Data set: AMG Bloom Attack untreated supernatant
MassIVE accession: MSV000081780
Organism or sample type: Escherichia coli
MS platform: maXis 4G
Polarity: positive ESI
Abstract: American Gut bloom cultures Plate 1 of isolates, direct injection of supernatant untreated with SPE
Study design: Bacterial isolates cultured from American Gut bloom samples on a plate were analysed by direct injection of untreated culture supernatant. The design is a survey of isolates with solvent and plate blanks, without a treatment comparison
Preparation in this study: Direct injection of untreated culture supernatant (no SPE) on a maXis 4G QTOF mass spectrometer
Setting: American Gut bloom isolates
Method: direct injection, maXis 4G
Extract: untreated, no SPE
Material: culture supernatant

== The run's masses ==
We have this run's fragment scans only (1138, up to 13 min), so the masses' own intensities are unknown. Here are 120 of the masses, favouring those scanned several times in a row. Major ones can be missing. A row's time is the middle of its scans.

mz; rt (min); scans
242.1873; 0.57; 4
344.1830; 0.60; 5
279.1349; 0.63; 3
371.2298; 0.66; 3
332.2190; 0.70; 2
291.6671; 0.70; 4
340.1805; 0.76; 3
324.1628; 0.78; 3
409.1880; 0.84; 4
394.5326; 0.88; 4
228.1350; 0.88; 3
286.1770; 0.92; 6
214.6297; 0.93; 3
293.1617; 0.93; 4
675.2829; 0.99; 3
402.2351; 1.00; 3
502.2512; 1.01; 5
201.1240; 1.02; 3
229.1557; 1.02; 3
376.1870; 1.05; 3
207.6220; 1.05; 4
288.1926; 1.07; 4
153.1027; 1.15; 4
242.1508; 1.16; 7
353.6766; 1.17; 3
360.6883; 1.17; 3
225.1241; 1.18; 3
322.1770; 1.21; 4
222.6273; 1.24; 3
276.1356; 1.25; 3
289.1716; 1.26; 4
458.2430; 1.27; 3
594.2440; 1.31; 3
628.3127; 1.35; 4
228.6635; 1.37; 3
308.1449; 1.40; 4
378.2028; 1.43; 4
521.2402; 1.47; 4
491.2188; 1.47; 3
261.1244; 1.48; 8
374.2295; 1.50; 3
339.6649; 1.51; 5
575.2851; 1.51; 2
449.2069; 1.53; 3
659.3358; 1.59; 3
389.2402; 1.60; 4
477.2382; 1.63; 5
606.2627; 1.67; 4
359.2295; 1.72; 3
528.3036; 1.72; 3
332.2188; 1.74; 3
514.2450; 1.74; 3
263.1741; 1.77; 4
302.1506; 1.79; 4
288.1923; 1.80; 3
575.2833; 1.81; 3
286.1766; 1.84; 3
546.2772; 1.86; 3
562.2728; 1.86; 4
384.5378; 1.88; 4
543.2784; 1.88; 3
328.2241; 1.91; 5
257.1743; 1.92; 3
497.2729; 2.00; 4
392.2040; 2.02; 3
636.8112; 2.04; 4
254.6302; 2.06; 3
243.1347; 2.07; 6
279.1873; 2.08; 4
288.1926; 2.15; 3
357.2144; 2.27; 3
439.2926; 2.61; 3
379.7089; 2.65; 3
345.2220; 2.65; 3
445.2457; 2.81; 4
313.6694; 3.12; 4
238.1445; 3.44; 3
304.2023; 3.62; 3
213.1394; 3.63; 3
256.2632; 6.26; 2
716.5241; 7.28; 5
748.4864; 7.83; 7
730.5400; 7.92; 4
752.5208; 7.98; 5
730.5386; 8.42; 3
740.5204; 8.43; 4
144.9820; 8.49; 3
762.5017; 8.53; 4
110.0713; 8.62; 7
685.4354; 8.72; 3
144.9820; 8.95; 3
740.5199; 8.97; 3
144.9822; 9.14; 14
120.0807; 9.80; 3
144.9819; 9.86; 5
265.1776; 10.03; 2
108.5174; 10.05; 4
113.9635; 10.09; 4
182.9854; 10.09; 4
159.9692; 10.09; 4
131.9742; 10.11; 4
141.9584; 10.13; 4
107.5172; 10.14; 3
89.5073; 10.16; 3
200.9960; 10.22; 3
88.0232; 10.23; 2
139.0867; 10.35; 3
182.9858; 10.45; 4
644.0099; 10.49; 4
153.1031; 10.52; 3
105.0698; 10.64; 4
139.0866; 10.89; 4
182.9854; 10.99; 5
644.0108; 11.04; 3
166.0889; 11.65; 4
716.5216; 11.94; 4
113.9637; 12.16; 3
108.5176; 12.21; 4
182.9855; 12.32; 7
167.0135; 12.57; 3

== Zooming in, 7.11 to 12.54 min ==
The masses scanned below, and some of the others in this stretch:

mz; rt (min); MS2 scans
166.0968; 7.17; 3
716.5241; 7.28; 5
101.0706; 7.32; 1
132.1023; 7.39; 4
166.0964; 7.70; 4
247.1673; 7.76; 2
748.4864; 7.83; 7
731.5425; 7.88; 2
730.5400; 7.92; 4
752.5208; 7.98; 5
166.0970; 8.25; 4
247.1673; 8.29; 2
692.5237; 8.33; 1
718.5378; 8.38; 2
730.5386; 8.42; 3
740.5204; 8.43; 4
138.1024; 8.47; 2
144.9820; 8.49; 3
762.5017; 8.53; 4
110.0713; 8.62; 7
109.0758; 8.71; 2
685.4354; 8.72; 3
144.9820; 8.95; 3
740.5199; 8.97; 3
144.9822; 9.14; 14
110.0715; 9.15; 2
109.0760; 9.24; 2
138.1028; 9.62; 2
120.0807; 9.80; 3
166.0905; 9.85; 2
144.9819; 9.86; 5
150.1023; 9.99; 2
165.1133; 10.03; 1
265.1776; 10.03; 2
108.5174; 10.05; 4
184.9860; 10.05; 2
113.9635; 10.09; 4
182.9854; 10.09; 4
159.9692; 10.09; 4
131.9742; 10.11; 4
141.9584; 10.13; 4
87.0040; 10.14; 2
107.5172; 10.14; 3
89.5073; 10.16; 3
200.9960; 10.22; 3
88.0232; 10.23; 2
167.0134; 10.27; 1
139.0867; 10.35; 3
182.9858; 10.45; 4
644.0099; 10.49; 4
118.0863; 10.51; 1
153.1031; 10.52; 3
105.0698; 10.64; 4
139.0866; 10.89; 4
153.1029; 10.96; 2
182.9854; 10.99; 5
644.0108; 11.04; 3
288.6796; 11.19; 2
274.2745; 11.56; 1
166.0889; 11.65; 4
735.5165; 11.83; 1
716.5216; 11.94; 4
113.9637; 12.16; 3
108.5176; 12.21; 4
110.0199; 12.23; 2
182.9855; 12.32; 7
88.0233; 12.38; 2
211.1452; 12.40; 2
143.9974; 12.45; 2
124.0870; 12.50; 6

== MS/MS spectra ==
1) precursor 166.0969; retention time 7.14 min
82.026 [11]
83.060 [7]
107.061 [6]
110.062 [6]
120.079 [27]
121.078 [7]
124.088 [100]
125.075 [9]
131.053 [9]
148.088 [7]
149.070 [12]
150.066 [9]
C8H12N3O+; most likely C8H11N3O as [M+H]+. No structure assigned.

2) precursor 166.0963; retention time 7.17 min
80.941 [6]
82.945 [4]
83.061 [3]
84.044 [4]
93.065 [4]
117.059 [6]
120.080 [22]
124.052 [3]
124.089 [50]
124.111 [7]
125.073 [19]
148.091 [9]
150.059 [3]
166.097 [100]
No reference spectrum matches. Formula: undetermined. Low-mass fragments fit 120.080 C8H10N+, 83.061 C4H7N2+.

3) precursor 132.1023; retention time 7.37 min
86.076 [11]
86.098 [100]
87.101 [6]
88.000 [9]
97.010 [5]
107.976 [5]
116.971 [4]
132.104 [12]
Composition C6H14NO2+; not identified further. This scan alone may not settle the call.

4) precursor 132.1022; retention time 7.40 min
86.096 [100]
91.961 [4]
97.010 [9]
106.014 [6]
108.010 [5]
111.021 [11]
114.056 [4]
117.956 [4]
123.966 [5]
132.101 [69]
C6H14NO2+; most likely C6H13NO2 as [M+H]+. No structure assigned. Class: Carboxylic acids and derivatives. This scan alone may not settle the call.
Candidates for C6H13NO2 [M+H]+, with the chance of each: Leucine, CC(C)CC(N)C(=O)O: 0.12; Isoleucine, CCC(C)C(N)C(=O)O: 0.06; Norleucine, CCCCC(N)C(=O)O: 0.04; none of these: 0.78
Assigned peaks: 132.101 C6H14NO2+ precursor; 86.096 C5H12N+ (loss of CH2O2)

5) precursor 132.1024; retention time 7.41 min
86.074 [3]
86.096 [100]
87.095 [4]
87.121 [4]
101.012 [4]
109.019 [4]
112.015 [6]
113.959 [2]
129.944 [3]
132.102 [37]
[M+H]+ of C6H13NO2; a weak lead is Leucine, CC(C)CC(N)C(=O)O or something close to it. Class: Carboxylic acids and derivatives. This scan alone may not settle the call.
Assigned peaks: 132.102 C6H14NO2+ precursor; 86.096 C5H12N+ (loss of CH2O2)

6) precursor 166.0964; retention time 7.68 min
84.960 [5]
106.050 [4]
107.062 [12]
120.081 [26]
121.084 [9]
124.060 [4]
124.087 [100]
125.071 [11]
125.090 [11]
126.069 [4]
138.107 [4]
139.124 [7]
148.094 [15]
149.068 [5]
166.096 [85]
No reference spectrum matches. Formula: undetermined. Low-mass fragments fit 120.081 C8H10N+.

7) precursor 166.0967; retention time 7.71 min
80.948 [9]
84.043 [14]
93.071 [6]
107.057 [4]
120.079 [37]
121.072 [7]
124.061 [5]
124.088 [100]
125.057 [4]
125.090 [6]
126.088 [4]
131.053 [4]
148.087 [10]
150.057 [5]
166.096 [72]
Tentative composition C8H12N3O+. This spectrum alone may not be enough to confirm it.

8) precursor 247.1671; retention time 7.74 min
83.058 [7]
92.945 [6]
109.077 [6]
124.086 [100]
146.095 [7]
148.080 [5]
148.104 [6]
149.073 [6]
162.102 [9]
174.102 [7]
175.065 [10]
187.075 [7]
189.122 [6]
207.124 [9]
Composition C12H19N6+; not identified further. This scan alone may not settle the call.
Assigned peaks: 174.102 C10H12N3+ (loss of C2H7N3); 124.086 C6H10N3+; 109.077 C6H9N2+

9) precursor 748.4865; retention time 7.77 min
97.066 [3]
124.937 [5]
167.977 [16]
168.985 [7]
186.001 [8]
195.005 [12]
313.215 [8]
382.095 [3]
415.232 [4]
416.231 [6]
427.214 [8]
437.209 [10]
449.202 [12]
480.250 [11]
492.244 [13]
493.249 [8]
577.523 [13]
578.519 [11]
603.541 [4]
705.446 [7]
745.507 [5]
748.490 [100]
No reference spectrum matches. Formula: undetermined. Low-mass fragments fit 97.066 C6H9O+.

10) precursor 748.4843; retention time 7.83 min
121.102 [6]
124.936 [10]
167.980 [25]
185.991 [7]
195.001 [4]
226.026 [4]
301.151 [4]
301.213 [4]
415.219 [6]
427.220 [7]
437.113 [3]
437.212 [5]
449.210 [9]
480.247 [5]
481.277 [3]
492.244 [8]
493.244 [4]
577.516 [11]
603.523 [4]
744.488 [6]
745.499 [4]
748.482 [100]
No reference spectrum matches. Formula: undetermined. Low-mass fragments fit 121.102 C9H13+.

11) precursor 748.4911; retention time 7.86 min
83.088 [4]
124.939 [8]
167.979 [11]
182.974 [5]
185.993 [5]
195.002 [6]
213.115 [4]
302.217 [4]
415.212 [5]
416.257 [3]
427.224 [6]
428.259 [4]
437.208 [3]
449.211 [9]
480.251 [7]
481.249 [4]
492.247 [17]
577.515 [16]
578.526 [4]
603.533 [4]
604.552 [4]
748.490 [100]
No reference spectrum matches. Formula: undetermined.

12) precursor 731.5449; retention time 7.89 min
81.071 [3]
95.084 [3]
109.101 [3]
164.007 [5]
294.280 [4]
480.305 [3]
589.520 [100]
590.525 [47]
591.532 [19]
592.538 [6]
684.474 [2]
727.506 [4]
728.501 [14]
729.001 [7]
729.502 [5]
Tentative composition C40H77NO8P+.

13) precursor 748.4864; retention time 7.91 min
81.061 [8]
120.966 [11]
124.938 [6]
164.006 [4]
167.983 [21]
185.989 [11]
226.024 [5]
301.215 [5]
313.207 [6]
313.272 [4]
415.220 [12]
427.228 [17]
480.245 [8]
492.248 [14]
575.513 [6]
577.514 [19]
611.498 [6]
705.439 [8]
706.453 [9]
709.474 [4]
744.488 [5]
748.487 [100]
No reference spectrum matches. Formula: undetermined.

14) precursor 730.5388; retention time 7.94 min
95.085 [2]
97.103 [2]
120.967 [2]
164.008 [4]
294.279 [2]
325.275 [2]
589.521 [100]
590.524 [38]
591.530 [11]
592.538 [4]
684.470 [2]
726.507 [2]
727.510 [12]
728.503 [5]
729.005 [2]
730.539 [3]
Level 3: PE 35:2 | C40H76NO8P | [M+H]+. Only the total of carbons and double bonds is known.
Assigned peaks: 730.539 C40H77NO8P+ precursor; 589.521 C38H69O4+

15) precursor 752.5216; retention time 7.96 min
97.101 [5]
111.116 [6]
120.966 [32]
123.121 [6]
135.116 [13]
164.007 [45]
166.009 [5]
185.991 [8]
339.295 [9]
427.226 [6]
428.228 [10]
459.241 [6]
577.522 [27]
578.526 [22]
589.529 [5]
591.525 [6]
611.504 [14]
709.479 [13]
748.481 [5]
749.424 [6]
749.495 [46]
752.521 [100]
Comes out with scan 14, and the two masses fit one molecule, C40H76NO8P, as [M+H]+ there and [M+Na]+ here. The ion is then C40H76NNaO8P+.

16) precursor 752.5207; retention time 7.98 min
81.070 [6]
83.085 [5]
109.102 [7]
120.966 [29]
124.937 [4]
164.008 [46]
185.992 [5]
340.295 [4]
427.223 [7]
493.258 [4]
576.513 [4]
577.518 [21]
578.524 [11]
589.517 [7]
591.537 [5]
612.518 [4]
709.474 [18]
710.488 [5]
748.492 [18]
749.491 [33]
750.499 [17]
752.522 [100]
Comes out with scan 14, and together they fit one molecule, C40H76NO8P, as [M+H]+ there and [M+Na]+ here. So this ion is probably C40H76NNaO8P+.
Assigned peaks: 752.522 C40H76NNaO8P+ precursor; 709.474 C38H71NaO8P+ (loss of C2H5N); 591.537 C38H71O4+; 185.992 C4H6NNaO4P+; 164.008 C2H8NNaO4P+; 109.102 C8H13+; 83.085 C6H11+; 81.070 C6H9+

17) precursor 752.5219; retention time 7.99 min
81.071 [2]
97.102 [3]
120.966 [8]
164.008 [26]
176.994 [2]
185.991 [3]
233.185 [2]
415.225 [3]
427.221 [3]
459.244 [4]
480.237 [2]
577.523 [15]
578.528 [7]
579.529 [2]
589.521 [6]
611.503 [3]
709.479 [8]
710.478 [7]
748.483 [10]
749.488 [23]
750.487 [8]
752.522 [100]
Appears at about the same time as scan 14, and the two masses fit one molecule, C40H76NO8P, as [M+H]+ there and [M+Na]+ here. That would make the ion C40H76NNaO8P+.
Assigned peaks: 752.522 C40H76NNaO8P+ precursor; 710.478 C37H70NNaO8P+ (loss of C3H6); 709.479 C38H71NaO8P+ (loss of C2H5N); 589.521 C38H69O4+; 577.523 C37H69O4+; 427.221 C20H37NaO6P+; 415.225 C21H36O6P+; 164.008 C2H8NNaO4P+; 97.102 C7H13+; 81.071 C6H9+

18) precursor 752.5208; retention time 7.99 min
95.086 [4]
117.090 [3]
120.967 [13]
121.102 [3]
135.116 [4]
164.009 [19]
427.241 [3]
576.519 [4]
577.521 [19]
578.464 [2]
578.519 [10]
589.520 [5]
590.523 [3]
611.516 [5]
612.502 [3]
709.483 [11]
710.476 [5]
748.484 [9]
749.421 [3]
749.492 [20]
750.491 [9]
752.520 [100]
Comes out with scan 14, and together they fit one molecule, C40H76NO8P, as [M+H]+ there and [M+Na]+ here. So this ion is probably C40H76NNaO8P+.
Assigned peaks: 752.520 C40H76NNaO8P+ precursor; 710.476 C37H70NNaO8P+ (loss of C3H6); 709.483 C38H71NaO8P+ (loss of C2H5N); 612.502 C39H66NO4+; 577.521 C37H69O4+; 164.009 C2H8NNaO4P+; 135.116 C10H15+; 117.090 C6H13O2+; 95.086 C7H11+

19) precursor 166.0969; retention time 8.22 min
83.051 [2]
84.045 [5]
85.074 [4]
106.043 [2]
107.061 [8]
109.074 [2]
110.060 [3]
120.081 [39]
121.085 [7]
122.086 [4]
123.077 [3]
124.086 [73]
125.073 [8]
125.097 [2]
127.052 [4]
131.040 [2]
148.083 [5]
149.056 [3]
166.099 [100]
Composition C8H12N3O+; not identified further. This scan alone may not settle the call.

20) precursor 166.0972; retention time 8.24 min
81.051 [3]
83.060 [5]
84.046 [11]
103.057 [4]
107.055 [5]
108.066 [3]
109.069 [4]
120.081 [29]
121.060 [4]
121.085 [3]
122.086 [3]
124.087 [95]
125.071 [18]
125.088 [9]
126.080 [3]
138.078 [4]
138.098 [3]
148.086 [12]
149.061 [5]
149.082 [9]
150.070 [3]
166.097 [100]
C8H12N3O+; most likely C8H11N3O as [M+H]+. No structure assigned.
Candidates for C8H11N3O [M+H]+, with the chance of each: N-(2,5-dimethylpyrimidin-4-yl)acetamide, CC(=O)Nc1nc(C)ncc1C (in silico): 0.08; N-(4,6-dimethylpyrimidin-2-yl)acetamide, CC(=O)Nc1nc(C)cc(C)n1: 0.03; none of these: 0.89
Assigned peaks: 166.097 C8H12N3O+ precursor; 148.086 C8H10N3+ (loss of H2O); 125.071 C6H9N2O+ (loss of C2H3N); 124.087 C6H10N3+ (loss of C2H2O); 83.060 C4H7N2+ (loss of C4H5NO)

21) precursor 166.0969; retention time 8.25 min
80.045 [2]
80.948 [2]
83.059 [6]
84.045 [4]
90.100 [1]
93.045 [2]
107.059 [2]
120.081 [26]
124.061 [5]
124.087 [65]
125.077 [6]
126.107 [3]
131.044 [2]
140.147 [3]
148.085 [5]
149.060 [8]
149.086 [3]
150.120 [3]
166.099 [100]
Tentative composition C8H12N3O+. This scan alone may not settle the call.
Assigned peaks: 166.099 C8H12N3O+ precursor; 124.087 C6H10N3+ (loss of C2H2O); 84.045 C4H6NO+ (loss of C4H6N2)

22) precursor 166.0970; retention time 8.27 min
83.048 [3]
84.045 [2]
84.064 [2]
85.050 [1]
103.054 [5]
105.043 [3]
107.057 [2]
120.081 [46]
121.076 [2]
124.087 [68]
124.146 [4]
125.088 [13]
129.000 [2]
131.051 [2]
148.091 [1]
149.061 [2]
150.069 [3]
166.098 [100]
C8H12N3O+; most likely C8H11N3O as [M+H]+. No structure assigned.
Candidates for C8H11N3O [M+H]+, with the chance of each: N-(2,4-diaminophenyl)acetamide, CC(=O)Nc1ccc(N)cc1N: 0.05; CC(=O)Nc1nc(N)ccc1C (in silico): 0.03; CC(=O)Nc1ccc(C)c(N)n1 (in silico): 0.03; CC(=O)Nc1cc(C)cc(N)n1 (in silico): 0.03; none of these: 0.86
Assigned peaks: 166.098 C8H12N3O+ precursor; 124.087 C6H10N3+ (loss of C2H2O); 83.048 C5H7O+ (loss of C3H5N3)

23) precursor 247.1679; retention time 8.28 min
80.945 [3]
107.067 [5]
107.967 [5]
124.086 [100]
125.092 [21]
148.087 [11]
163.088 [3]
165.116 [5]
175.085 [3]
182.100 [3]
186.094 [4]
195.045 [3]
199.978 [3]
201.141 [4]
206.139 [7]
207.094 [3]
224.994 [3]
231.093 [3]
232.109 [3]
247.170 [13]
Composition C12H19N6+; not identified further. This scan alone may not settle the call.
Assigned peaks: 206.139 C10H16N5+ (loss of C2H3N); 148.087 C8H10N3+ (loss of C4H9N3); 124.086 C6H10N3+

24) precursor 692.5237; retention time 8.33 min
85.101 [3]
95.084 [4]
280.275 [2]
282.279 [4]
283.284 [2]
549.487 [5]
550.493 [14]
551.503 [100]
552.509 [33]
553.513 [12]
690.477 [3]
PE 32:0, C37H74NO8P, [M+H]+; phosphatidylethanolamine by its class-specific fragments.
Assigned peaks: 551.503 C35H67O4+; 550.493 C31H69NO4P+; 549.487 C35H65O4+; 282.279 C18H36NO+

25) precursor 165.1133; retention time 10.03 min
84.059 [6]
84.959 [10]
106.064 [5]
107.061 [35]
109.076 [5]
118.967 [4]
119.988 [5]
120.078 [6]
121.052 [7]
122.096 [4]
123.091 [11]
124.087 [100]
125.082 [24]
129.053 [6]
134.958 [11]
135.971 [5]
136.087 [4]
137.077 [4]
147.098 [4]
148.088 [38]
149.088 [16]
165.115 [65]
Composition C8H13N4+; not identified further.
Assigned peaks: 165.115 C8H13N4+ precursor; 148.088 C8H10N3+ (loss of NH3); 136.087 C7H10N3+ (loss of CH3N); 125.082 C5H9N4+ (loss of C3H4); 124.087 C6H10N3+ (loss of C2H3N); 123.091 C7H11N2+ (loss of CH2N2); 109.076 C6H9N2+ (loss of C2H4N2); 107.061 C6H7N2+ (loss of C2H6N2); 106.064 C7H8N+ (loss of CH5N3)

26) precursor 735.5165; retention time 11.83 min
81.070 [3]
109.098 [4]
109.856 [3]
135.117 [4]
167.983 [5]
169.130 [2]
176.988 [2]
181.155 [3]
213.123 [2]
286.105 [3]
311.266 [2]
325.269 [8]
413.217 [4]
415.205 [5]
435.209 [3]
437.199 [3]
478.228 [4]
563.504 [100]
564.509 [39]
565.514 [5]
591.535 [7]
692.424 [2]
C39H76O10P+; most likely C39H75O10P as [M+H]+. No structure assigned. Class: Glycerophospholipids.
Assigned peaks: 591.535 C38H71O4+; 563.504 C36H67O4+

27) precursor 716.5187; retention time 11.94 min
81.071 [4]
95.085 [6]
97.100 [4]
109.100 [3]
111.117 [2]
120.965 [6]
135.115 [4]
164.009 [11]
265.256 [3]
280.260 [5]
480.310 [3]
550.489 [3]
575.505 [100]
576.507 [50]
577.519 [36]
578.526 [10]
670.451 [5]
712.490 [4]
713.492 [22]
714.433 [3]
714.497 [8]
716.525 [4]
Composition C39H75NO8P+; not identified further. Class: Glycerophospholipids.
Assigned peaks: 716.525 C39H75NO8P+ precursor; 577.519 C37H69O4+; 575.505 C37H67O4+; 95.085 C7H11+; 81.071 C6H9+

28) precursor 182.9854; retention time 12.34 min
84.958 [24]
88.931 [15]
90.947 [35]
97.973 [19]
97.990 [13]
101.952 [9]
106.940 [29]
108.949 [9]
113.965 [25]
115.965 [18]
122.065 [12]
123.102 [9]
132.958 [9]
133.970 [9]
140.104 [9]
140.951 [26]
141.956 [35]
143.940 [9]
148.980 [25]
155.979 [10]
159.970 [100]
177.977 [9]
Reads as inorganic or metal-containing ion. This scan alone may not settle the call.

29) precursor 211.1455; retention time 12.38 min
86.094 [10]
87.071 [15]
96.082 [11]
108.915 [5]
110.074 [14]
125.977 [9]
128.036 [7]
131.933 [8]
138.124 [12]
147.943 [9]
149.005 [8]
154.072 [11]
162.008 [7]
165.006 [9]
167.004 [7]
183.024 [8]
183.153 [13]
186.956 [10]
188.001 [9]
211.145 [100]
Tentative composition C11H19N2O2+. This scan alone may not settle the call.

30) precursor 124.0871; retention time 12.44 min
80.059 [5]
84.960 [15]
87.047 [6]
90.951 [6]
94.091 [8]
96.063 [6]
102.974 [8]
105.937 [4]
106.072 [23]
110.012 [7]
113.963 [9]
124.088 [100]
Tentative composition C6H10N3+. This scan alone may not settle the call.

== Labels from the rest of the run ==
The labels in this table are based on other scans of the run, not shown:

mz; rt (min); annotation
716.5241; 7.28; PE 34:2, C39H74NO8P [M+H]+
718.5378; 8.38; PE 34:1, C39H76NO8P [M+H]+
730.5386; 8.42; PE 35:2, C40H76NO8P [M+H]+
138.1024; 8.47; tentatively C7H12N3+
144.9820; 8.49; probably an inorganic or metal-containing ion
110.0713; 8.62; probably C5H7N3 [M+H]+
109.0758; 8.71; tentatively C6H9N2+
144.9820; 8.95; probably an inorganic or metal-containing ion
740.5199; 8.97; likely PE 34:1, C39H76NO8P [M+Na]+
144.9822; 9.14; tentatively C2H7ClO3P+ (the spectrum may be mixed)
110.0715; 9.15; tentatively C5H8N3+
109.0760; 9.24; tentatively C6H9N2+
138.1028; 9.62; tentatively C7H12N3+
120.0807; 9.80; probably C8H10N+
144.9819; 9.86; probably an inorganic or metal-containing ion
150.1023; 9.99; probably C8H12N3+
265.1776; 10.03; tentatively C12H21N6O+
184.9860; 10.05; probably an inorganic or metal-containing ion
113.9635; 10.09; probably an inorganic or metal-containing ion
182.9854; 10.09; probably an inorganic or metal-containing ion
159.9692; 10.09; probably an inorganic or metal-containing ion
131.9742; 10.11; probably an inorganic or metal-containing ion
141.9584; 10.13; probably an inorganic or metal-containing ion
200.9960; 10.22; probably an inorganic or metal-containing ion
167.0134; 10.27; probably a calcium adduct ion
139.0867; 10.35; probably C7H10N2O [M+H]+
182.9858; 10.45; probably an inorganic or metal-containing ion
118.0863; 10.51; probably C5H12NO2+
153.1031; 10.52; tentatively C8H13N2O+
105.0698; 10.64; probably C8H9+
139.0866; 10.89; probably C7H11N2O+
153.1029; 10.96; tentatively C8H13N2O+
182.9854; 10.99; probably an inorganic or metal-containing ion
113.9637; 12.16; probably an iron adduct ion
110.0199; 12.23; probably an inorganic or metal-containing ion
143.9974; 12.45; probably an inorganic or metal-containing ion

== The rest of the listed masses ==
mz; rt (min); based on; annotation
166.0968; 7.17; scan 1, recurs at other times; probably C8H11N3O [M+H]+ (perhaps background, or a peak's tail)
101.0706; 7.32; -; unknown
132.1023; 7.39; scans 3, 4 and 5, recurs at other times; tentatively Leucine or an isomer, C6H13NO2 [M+H]+ (perhaps background, or a peak's tail)
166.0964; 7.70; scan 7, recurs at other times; tentatively C8H12N3O+ (perhaps background, or a peak's tail)
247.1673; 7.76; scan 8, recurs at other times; probably C12H19N6+ (perhaps background, or a peak's tail)
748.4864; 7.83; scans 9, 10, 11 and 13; unknown
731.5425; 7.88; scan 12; perhaps an isotope peak of C40H77NO8P+
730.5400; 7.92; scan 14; PE 35:2, C40H76NO8P [M+H]+
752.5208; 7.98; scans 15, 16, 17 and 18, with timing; probably [M+Na]+ of the molecule that gives 730.5400 (PE 35:2)
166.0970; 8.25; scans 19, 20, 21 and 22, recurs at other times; probably C8H11N3O [M+H]+ (perhaps background, or a peak's tail)
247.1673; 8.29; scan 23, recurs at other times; probably C12H19N6+ (perhaps background, or a peak's tail)
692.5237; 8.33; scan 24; PE 32:0, C37H74NO8P [M+H]+
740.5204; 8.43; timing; probably [M+Na]+ of the molecule that gives 718.5378 (PE 34:1)
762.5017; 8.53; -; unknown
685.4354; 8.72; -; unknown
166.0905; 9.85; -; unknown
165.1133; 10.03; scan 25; C8H13N4+
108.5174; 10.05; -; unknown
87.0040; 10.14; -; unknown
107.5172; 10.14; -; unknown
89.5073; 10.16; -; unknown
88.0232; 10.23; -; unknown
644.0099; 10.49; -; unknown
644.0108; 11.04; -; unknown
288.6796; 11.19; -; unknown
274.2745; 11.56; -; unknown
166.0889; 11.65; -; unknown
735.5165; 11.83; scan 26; probably C39H75O10P [M+H]+
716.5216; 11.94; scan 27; C39H75NO8P+
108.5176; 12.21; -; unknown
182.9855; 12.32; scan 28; probably an inorganic or metal-containing ion
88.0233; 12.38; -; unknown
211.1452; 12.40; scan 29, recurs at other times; tentatively C11H19N2O2+ (perhaps background, or a peak's tail)
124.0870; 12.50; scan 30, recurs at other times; tentatively C6H10N3+ (perhaps background, or a peak's tail)

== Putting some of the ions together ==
- At 7.92 min, 2 masses probably come from one molecule, PE 35:2 (C40H76NO8P): 730.5400 [M+H]+ and 752.5208 [M+Na]+.
- At 8.38 min, 2 masses probably come from one molecule, PE 34:1 (C39H76NO8P): 718.5378 [M+H]+ and 740.5204 [M+Na]+.